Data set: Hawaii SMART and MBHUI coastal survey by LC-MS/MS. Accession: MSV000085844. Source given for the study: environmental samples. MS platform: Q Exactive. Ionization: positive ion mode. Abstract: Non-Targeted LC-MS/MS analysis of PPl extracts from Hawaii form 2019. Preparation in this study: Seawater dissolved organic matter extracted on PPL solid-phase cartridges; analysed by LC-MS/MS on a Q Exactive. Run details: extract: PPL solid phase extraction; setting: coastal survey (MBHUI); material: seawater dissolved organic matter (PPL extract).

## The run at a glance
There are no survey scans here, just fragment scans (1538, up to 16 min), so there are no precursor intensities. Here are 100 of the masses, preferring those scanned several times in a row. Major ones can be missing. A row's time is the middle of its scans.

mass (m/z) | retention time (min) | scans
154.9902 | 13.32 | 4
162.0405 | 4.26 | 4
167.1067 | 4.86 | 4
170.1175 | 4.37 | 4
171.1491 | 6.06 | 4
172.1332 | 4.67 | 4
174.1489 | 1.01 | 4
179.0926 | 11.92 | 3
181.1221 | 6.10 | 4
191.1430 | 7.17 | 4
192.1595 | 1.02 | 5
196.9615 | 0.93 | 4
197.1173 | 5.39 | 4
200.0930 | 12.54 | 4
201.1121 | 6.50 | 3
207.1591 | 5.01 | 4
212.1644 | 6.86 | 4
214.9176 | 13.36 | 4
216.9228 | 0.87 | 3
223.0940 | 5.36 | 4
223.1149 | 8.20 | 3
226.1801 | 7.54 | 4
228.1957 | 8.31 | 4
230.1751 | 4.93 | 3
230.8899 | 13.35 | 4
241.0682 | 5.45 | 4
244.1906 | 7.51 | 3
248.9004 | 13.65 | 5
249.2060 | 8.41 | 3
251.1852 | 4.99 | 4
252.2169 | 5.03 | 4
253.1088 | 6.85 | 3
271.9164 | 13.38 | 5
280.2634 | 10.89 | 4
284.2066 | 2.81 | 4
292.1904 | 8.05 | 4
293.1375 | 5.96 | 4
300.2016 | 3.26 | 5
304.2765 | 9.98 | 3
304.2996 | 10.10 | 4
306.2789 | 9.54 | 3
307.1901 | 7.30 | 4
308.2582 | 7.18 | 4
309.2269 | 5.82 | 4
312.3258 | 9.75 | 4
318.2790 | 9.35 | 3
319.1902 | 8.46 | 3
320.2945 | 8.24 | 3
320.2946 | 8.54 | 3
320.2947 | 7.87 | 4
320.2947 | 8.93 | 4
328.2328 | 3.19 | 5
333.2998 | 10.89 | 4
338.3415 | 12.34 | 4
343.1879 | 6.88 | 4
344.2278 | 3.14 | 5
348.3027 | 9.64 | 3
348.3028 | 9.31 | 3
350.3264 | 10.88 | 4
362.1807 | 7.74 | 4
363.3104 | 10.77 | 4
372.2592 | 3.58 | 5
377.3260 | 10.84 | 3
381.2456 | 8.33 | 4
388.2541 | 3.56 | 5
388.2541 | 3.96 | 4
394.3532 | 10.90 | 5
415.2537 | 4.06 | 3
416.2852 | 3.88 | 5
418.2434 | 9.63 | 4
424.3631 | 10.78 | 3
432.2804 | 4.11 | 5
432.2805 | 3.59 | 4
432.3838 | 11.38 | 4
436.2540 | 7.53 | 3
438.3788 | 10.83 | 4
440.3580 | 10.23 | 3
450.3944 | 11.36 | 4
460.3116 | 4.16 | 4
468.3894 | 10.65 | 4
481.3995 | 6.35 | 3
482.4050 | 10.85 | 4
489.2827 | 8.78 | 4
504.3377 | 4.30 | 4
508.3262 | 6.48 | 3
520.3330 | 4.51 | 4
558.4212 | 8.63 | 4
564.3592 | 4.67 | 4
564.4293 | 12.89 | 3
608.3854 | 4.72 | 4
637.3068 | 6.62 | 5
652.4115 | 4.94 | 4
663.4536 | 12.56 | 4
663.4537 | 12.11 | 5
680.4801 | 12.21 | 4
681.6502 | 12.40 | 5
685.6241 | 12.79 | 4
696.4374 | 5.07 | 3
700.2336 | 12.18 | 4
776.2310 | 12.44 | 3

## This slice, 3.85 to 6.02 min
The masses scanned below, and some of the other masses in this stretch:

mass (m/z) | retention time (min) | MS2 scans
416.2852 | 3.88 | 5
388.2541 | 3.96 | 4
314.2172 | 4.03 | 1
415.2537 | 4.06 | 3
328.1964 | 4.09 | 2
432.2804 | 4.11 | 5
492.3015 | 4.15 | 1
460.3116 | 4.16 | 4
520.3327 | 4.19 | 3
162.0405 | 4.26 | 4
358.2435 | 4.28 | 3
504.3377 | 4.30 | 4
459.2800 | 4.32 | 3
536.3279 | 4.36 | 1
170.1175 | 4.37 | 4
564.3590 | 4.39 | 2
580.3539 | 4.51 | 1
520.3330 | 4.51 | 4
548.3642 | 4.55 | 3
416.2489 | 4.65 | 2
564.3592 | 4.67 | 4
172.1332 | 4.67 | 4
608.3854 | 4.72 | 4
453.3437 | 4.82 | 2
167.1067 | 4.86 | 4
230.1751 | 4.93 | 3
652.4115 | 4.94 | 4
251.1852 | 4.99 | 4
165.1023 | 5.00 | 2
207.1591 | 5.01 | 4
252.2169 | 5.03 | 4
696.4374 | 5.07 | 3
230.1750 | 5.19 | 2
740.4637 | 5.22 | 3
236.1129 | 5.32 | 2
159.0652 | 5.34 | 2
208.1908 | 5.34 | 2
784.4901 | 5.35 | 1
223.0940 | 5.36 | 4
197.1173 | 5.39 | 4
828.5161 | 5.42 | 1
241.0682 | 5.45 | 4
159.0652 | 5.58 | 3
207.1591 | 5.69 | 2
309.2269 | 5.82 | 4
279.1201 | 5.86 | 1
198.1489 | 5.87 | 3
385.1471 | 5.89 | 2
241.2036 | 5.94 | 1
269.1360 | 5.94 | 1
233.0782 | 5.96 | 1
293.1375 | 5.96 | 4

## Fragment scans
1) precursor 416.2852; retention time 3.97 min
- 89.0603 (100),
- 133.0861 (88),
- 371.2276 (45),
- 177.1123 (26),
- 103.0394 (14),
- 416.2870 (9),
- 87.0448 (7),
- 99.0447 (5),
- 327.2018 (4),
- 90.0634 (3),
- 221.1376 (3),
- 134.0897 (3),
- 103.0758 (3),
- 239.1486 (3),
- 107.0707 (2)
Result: Mass differences fit C2H7N to 371.2276. Likely formula C18H38O9 ([M+NH4]+, ion C18H42NO9+). Class: Organooxygen compounds.
Structure candidates for C18H38O9 [M+NH4]+, most likely first:
- 3,6,9,12,15,18,21,24-octaoxahexacosan-1-ol, CCOCCOCCOCCOCCOCCOCCOCCOCCO, p=0.41
- other, p=0.59

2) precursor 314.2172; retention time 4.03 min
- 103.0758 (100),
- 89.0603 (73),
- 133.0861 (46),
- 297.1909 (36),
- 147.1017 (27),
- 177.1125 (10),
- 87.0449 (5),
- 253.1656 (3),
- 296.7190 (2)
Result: Mass differences fit NH3 to 297.1909. Fragments: 297.1909 C13H29O7+, 147.1017 C7H15O3+, 133.0861 C6H13O3+, 103.0758 C5H11O2+, 89.0603 C4H9O2+, 87.0449 C4H7O2+. Likely hexaethylene glycol monomethyl ether, COCCOCCOCCOCCOCCOCCO (C13H28O7, [M+NH4]+). Class: Organooxygen compounds.
Structure candidates for C13H28O7 [M+NH4]+, most likely first:
- hexaethylene glycol monomethyl ether, COCCOCCOCCOCCOCCOCCO, p=0.80
- other, p=0.20

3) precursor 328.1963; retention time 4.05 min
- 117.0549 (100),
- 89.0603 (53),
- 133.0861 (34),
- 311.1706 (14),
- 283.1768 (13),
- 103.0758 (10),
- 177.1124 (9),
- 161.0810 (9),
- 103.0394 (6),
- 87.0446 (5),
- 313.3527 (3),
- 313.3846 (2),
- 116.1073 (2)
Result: Mass differences fit NH3 to 311.1706, CH3NO to 283.1768. Fragment formulas: 311.1706 C13H27O8+, 283.1768 C12H27O7+, 133.0861 C6H13O3+, 117.0549 C5H9O3+, 103.0758 C5H11O2+, 89.0603 C4H9O2+. Likely COC(=O)COCCOCCOCCOCCOCCO (C13H26O8, [M+NH4]+). Class: Carboxylic acids and derivatives.
Structure candidates for C13H26O8 [M+NH4]+, most likely first:
- COC(=O)COCCOCCOCCOCCOCCO, p=0.72
- other, p=0.28

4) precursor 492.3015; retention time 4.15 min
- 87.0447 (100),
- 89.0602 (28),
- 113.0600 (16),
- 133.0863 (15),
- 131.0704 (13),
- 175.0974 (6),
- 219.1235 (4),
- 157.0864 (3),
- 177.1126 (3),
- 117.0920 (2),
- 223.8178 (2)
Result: Assigned product ions: 113.0600 C6H9O2+, 89.0602 C4H9O2+, 87.0447 C4H7O2+. [M+NH4]+ of C20H42O12; a weak lead is OCCOCCOCCOCCOCCOOCCOCCOCCOCCOCCO or something close to it. Class: Organooxygen compounds.
Structure candidates for C20H42O12 [M+NH4]+, most likely first:
- OCCOCCOCCOCCOCCOOCCOCCOCCOCCOCCO, p=0.20
- other, p=0.80

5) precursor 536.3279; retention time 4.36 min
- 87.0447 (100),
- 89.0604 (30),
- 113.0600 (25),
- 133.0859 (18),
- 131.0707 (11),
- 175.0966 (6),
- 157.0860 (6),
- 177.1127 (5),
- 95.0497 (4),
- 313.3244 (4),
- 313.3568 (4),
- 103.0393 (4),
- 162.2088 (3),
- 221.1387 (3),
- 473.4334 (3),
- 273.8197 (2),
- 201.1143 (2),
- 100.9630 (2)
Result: Fragments: 133.0859 C6H13O3+, 113.0600 C6H9O2+, 89.0604 C4H9O2+, 87.0447 C4H7O2+. Likely formula C22H46O13 ([M+NH4]+, ion C22H50NO13+). Class: Organooxygen compounds.

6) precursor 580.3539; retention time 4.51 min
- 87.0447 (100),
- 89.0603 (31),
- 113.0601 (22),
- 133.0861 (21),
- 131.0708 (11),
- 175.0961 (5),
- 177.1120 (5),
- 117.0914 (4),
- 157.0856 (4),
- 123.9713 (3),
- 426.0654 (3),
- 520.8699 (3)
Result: Assigned product ions: 175.0961 C8H15O4+, 133.0861 C6H13O3+, 131.0708 C6H11O3+, 113.0601 C6H9O2+, 89.0603 C4H9O2+, 87.0447 C4H7O2+. Ion formula probably C24H54NO14+. Class: Organooxygen compounds.
Structure candidates for C24H50O14 [M+NH4]+, most likely first:
- OCCOCCOCCOCCOCCOCCOCCOCCOCCOCCOCCOCCOO, p=0.20
- OCCOCCOCCOCCOCCOCCOOCCOCCOCCOCCOCCOCCO, p=0.04
- other, p=0.76

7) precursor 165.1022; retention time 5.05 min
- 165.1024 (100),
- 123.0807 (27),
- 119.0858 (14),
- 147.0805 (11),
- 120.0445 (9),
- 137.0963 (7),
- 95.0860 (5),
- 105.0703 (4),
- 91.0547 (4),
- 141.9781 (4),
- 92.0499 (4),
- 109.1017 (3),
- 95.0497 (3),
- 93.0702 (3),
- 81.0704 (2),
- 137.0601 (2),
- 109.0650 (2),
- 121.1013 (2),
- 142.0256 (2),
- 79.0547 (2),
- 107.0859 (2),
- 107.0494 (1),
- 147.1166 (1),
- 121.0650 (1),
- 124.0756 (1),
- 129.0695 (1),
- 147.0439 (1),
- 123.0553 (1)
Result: Mass differences fit C2H7N to 120.0445. Peaks explained: 123.0807 C8H11O+, 120.0445 C7H6NO+, 95.0860 C7H11+. Likely formula C9H12N2O ([M+H]+, ion C9H13N2O+).

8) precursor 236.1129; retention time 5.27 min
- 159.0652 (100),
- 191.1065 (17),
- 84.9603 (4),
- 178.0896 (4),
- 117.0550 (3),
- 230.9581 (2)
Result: Likely triacetin, CC(=O)OCC(COC(C)=O)OC(C)=O (C9H14O6, [M+NH4]+).
Structure candidates for C9H14O6 [M+NH4]+, most likely first:
- triacetin, CC(=O)OCC(COC(C)=O)OC(C)=O, p=0.77
- other, p=0.23

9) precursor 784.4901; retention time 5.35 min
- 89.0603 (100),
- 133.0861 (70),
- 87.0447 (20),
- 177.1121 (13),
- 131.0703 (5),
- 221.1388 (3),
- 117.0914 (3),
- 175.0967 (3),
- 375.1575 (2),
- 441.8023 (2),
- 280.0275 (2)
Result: Assigned ions: 177.1121 C8H17O4+, 133.0861 C6H13O3+, 89.0603 C4H9O2+, 87.0447 C4H7O2+. Likely HO-PEG17-OH, OCCOCCOCCOCCOCCOCCOCCOCCOCCOCCOCCOCCOCCOCCOCCOCCOCCO (C34H70O18, [M+NH4]+). Class: Organooxygen compounds.
Structure candidates for C34H70O18 [M+NH4]+, most likely first:
- HO-PEG17-OH, OCCOCCOCCOCCOCCOCCOCCOCCOCCOCCOCCOCCOCCOCCOCCOCCOCCO, p=0.87
- other, p=0.13

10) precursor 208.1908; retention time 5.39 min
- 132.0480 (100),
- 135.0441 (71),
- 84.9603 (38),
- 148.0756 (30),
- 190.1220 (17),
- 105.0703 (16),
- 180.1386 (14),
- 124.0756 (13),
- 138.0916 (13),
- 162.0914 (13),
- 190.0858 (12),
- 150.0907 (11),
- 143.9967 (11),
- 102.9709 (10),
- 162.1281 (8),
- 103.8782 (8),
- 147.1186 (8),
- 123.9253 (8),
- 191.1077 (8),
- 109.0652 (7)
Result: Ion formula probably C10H26NO3+. The call may need more than this one scan.

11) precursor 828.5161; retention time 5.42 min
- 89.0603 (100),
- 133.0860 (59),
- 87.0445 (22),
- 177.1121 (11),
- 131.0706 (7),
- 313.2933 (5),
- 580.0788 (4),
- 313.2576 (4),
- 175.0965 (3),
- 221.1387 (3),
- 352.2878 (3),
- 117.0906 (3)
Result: Assigned product ions: 133.0860 C6H13O3+, 89.0603 C4H9O2+. [M+NH4]+ of C36H74O19; best candidate, uncertain: OCCOCCOCCOCCOCCOCCOCCOCCOCCOCCOCCOCCOCCOCCOCCOCCOCCOCCO. Class: Organooxygen compounds.
Structure candidates for C36H74O19 [M+NH4]+, most likely first:
- OCCOCCOCCOCCOCCOCCOCCOCCOCCOCCOCCOCCOCCOCCOCCOCCOCCOCCO, p=0.70
- other, p=0.30

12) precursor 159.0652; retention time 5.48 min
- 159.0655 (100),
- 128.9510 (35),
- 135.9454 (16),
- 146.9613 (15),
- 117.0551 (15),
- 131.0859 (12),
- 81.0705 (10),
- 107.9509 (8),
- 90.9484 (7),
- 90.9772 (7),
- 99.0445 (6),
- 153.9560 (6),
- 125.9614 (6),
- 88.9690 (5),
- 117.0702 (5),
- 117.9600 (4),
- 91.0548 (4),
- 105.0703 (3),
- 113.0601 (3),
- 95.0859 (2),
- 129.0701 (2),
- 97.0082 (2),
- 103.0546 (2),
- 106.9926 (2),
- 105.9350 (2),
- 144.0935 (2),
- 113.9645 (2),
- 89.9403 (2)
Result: Mass differences fit C2H2O to 117.0551, C2H4O2 to 99.0445. The ion is C7H11O4+. A better scan would help confirm this.

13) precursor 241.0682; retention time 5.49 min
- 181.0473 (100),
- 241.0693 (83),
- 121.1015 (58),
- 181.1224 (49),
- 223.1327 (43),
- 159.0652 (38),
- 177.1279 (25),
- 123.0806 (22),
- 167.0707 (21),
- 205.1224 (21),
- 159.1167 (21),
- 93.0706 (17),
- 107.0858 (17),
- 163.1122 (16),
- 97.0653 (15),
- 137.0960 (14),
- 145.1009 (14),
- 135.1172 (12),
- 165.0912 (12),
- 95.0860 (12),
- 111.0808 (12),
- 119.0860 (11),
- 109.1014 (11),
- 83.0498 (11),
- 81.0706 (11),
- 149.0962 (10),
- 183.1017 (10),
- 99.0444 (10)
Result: Mass differences fit C2H4O2 to 181.0473. Fragments: 181.0473 C7H10NaO4+, 159.0652 C7H11O4+. [M+Na]+ of C9H14O6; a weak lead is triacetin, CC(=O)OCC(COC(C)=O)OC(C)=O or something close to it.
Structure candidates for C9H14O6 [M+Na]+, most likely first:
- triacetin, CC(=O)OCC(COC(C)=O)OC(C)=O, p=0.31
- other, p=0.69

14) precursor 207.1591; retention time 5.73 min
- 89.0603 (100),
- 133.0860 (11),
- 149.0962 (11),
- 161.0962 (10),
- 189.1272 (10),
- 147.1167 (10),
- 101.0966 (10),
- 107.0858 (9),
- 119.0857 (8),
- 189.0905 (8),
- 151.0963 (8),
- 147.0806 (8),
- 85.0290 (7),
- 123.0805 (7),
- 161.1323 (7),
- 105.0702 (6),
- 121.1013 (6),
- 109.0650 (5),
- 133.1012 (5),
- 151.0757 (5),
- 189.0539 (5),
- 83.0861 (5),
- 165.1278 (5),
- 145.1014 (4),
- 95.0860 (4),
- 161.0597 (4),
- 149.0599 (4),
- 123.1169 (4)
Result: [M+H]+ of C10H22O4; a weak lead is Triethylene glycol monobutyl ether, CCCCOCCOCCOCCO or something close to it. Class: Organooxygen compounds.

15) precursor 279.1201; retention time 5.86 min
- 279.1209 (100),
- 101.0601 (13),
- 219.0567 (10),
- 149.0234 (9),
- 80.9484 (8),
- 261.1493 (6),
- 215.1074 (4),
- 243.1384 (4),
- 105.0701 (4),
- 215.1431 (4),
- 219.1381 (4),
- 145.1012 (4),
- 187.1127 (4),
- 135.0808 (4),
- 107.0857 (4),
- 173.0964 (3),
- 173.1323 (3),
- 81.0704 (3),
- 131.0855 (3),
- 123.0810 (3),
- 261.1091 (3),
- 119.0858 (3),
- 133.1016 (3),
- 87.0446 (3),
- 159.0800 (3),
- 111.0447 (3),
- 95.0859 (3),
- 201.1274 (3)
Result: Fragments with one fitting formula: 135.0808 C9H11O+, 107.0857 C8H11+, 105.0701 C8H9+, 101.0601 C5H9O2+, 81.0704 C6H9+.

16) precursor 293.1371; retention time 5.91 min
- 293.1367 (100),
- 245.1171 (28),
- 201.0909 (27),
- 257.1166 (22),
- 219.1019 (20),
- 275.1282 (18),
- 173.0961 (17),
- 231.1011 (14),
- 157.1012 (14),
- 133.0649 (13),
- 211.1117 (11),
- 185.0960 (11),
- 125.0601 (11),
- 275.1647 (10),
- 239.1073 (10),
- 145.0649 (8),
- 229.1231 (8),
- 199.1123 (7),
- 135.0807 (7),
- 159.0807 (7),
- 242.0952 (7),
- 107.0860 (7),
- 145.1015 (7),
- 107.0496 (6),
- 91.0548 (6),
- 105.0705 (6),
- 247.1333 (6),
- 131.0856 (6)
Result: Mass differences fit H2O to 275.1282, 2 H2O to 257.1166, CH2O2 to 247.1333, 3 H2O to 239.1073. Fragments with one fitting formula: 157.1012 C12H13+, 145.1015 C11H13+, 135.0807 C9H11O+, 125.0601 C7H9O2+, 107.0860 C8H11+.

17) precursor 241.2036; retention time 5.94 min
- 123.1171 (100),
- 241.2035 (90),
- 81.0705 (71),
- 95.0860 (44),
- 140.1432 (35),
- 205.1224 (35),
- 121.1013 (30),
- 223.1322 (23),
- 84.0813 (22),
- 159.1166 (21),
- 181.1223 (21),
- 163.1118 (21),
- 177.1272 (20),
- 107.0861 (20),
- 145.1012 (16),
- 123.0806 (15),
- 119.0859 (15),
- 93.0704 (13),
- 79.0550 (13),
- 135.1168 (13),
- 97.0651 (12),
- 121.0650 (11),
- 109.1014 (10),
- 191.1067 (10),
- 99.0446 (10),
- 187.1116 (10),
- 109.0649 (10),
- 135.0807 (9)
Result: Fragments with one fitting formula: 140.1432 C9H18N+, 84.0813 C5H10N+. Often a marker: 84.0813 (lysine or pipecolate immonium); isomers are possible.

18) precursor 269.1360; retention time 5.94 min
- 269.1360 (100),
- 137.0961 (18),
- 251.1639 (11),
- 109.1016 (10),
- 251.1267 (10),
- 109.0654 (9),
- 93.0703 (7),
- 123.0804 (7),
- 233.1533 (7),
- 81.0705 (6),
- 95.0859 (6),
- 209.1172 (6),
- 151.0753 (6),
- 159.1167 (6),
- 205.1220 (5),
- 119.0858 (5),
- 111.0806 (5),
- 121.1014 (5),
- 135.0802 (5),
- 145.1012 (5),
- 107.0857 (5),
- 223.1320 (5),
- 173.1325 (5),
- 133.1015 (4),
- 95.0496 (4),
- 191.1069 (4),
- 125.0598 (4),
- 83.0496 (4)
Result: Mass differences fit H2O to 251.1267, CH2O2 to 223.1320. Ion formula probably C12H22NaO5+. Another ion of the same compound would help confirm this.

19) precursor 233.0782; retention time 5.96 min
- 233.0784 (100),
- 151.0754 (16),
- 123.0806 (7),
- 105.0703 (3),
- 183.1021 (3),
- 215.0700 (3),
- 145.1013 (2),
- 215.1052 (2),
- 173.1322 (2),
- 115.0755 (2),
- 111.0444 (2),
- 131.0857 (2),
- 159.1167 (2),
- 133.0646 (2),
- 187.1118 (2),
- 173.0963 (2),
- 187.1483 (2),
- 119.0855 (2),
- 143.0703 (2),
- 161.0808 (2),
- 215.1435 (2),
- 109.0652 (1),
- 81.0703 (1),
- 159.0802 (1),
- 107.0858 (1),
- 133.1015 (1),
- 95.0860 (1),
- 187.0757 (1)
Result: Fragment formulas: 151.0754 C9H11O2+, 123.0806 C8H11O+. Ion formula probably C11H14NaO4+.

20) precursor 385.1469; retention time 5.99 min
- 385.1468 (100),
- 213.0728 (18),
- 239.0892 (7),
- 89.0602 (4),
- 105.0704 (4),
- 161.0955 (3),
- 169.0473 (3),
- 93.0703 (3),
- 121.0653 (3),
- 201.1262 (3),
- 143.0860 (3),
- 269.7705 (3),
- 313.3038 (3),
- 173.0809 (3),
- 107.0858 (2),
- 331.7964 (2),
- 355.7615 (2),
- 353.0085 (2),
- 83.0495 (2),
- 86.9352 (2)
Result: Mass differences fit C6H10O4 to 239.0892. Likely formula C16H26O9 ([M+Na]+, ion C16H26NaO9+). A better scan would help confirm this.
Structure candidates for C16H26O9 [M+Na]+, most likely first:
- CC(O)CC(=O)OC(C)CC(=O)OC(C)CC(=O)OC(C)CC(=O)O, p=0.36
- other, p=0.64

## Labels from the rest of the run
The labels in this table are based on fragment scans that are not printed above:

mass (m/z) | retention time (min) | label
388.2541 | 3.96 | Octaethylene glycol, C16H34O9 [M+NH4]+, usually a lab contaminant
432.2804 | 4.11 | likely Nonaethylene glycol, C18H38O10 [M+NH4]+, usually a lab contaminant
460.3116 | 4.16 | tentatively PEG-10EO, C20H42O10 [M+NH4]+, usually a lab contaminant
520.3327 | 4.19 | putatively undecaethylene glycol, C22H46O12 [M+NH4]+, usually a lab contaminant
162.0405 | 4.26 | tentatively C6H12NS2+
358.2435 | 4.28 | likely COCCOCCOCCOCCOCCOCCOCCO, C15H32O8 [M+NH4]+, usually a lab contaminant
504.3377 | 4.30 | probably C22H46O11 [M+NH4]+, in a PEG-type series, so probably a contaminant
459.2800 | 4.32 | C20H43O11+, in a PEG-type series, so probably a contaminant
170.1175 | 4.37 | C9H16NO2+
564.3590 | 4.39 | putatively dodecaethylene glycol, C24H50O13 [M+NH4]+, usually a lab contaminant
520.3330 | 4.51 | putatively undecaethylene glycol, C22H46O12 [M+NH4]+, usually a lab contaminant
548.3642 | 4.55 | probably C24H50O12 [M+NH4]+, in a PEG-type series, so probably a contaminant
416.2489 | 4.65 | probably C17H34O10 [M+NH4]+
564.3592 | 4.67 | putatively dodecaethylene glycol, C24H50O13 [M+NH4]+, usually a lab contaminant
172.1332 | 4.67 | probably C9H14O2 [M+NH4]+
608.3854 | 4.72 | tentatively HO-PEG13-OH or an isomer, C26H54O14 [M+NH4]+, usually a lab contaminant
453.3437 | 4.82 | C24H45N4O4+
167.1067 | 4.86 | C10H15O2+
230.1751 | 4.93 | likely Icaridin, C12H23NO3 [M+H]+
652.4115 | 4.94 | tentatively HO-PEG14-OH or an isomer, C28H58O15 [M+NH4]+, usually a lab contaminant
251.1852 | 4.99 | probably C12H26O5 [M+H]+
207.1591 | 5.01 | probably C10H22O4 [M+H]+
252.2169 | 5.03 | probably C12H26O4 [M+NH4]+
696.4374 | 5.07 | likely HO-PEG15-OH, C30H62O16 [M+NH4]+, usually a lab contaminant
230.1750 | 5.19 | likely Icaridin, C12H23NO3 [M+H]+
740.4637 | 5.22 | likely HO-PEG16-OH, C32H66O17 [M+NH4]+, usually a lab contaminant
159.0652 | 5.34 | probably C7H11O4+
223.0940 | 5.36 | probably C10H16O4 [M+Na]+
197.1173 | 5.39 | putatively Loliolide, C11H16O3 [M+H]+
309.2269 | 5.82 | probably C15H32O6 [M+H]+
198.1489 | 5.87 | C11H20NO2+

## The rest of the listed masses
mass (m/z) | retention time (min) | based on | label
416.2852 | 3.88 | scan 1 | probably C18H38O9 [M+NH4]+, in a PEG-type series, so probably a contaminant
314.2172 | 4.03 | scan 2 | likely hexaethylene glycol monomethyl ether, C13H28O7 [M+NH4]+, usually a lab contaminant
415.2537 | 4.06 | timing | probably [M+H]+ of the molecule that gives 432.2804 (likely Nonaethylene glycol), usually a lab contaminant
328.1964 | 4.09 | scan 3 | likely COC(=O)COCCOCCOCCOCCOCCO, C13H26O8 [M+NH4]+, usually a lab contaminant
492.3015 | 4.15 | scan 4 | tentatively OCCOCCOCCOCCOCCOOCCOCCOCCOCCOCCO or an isomer, C20H42O12 [M+NH4]+, usually a lab contaminant
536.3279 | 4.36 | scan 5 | probably C22H46O13 [M+NH4]+
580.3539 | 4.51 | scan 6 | tentatively C24H54NO14+
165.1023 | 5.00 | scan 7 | probably C9H12N2O [M+H]+
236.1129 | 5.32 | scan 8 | likely triacetin, C9H14O6 [M+NH4]+
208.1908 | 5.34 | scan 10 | tentatively C10H26NO3+
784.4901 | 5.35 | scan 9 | likely HO-PEG17-OH, C34H70O18 [M+NH4]+, usually a lab contaminant
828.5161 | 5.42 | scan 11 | tentatively OCCOCCOCCOCCOCCOCCOCCOCCOCCOCCOCCOCCOCCOCCOCCOCCOCCOCCO, C36H74O19 [M+NH4]+, usually a lab contaminant
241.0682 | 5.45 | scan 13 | tentatively triacetin or an isomer, C9H14O6 [M+Na]+
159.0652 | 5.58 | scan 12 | probably C7H11O4+
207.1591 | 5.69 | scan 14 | tentatively Triethylene glycol monobutyl ether or an isomer, C10H22O4 [M+H]+, usually a lab contaminant
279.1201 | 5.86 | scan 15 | unknown
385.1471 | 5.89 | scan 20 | probably C16H26O9 [M+Na]+
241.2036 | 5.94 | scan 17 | unknown
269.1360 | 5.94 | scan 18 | tentatively C12H22NaO5+
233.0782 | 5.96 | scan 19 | tentatively C11H14NaO4+
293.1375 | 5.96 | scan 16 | unknown

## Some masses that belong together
- At 4.11 min, 2 masses probably come from one molecule, likely Nonaethylene glycol (C18H38O10), usually a lab contaminant: 432.2804 [M+NH4]+ and 415.2537 [M+H]+.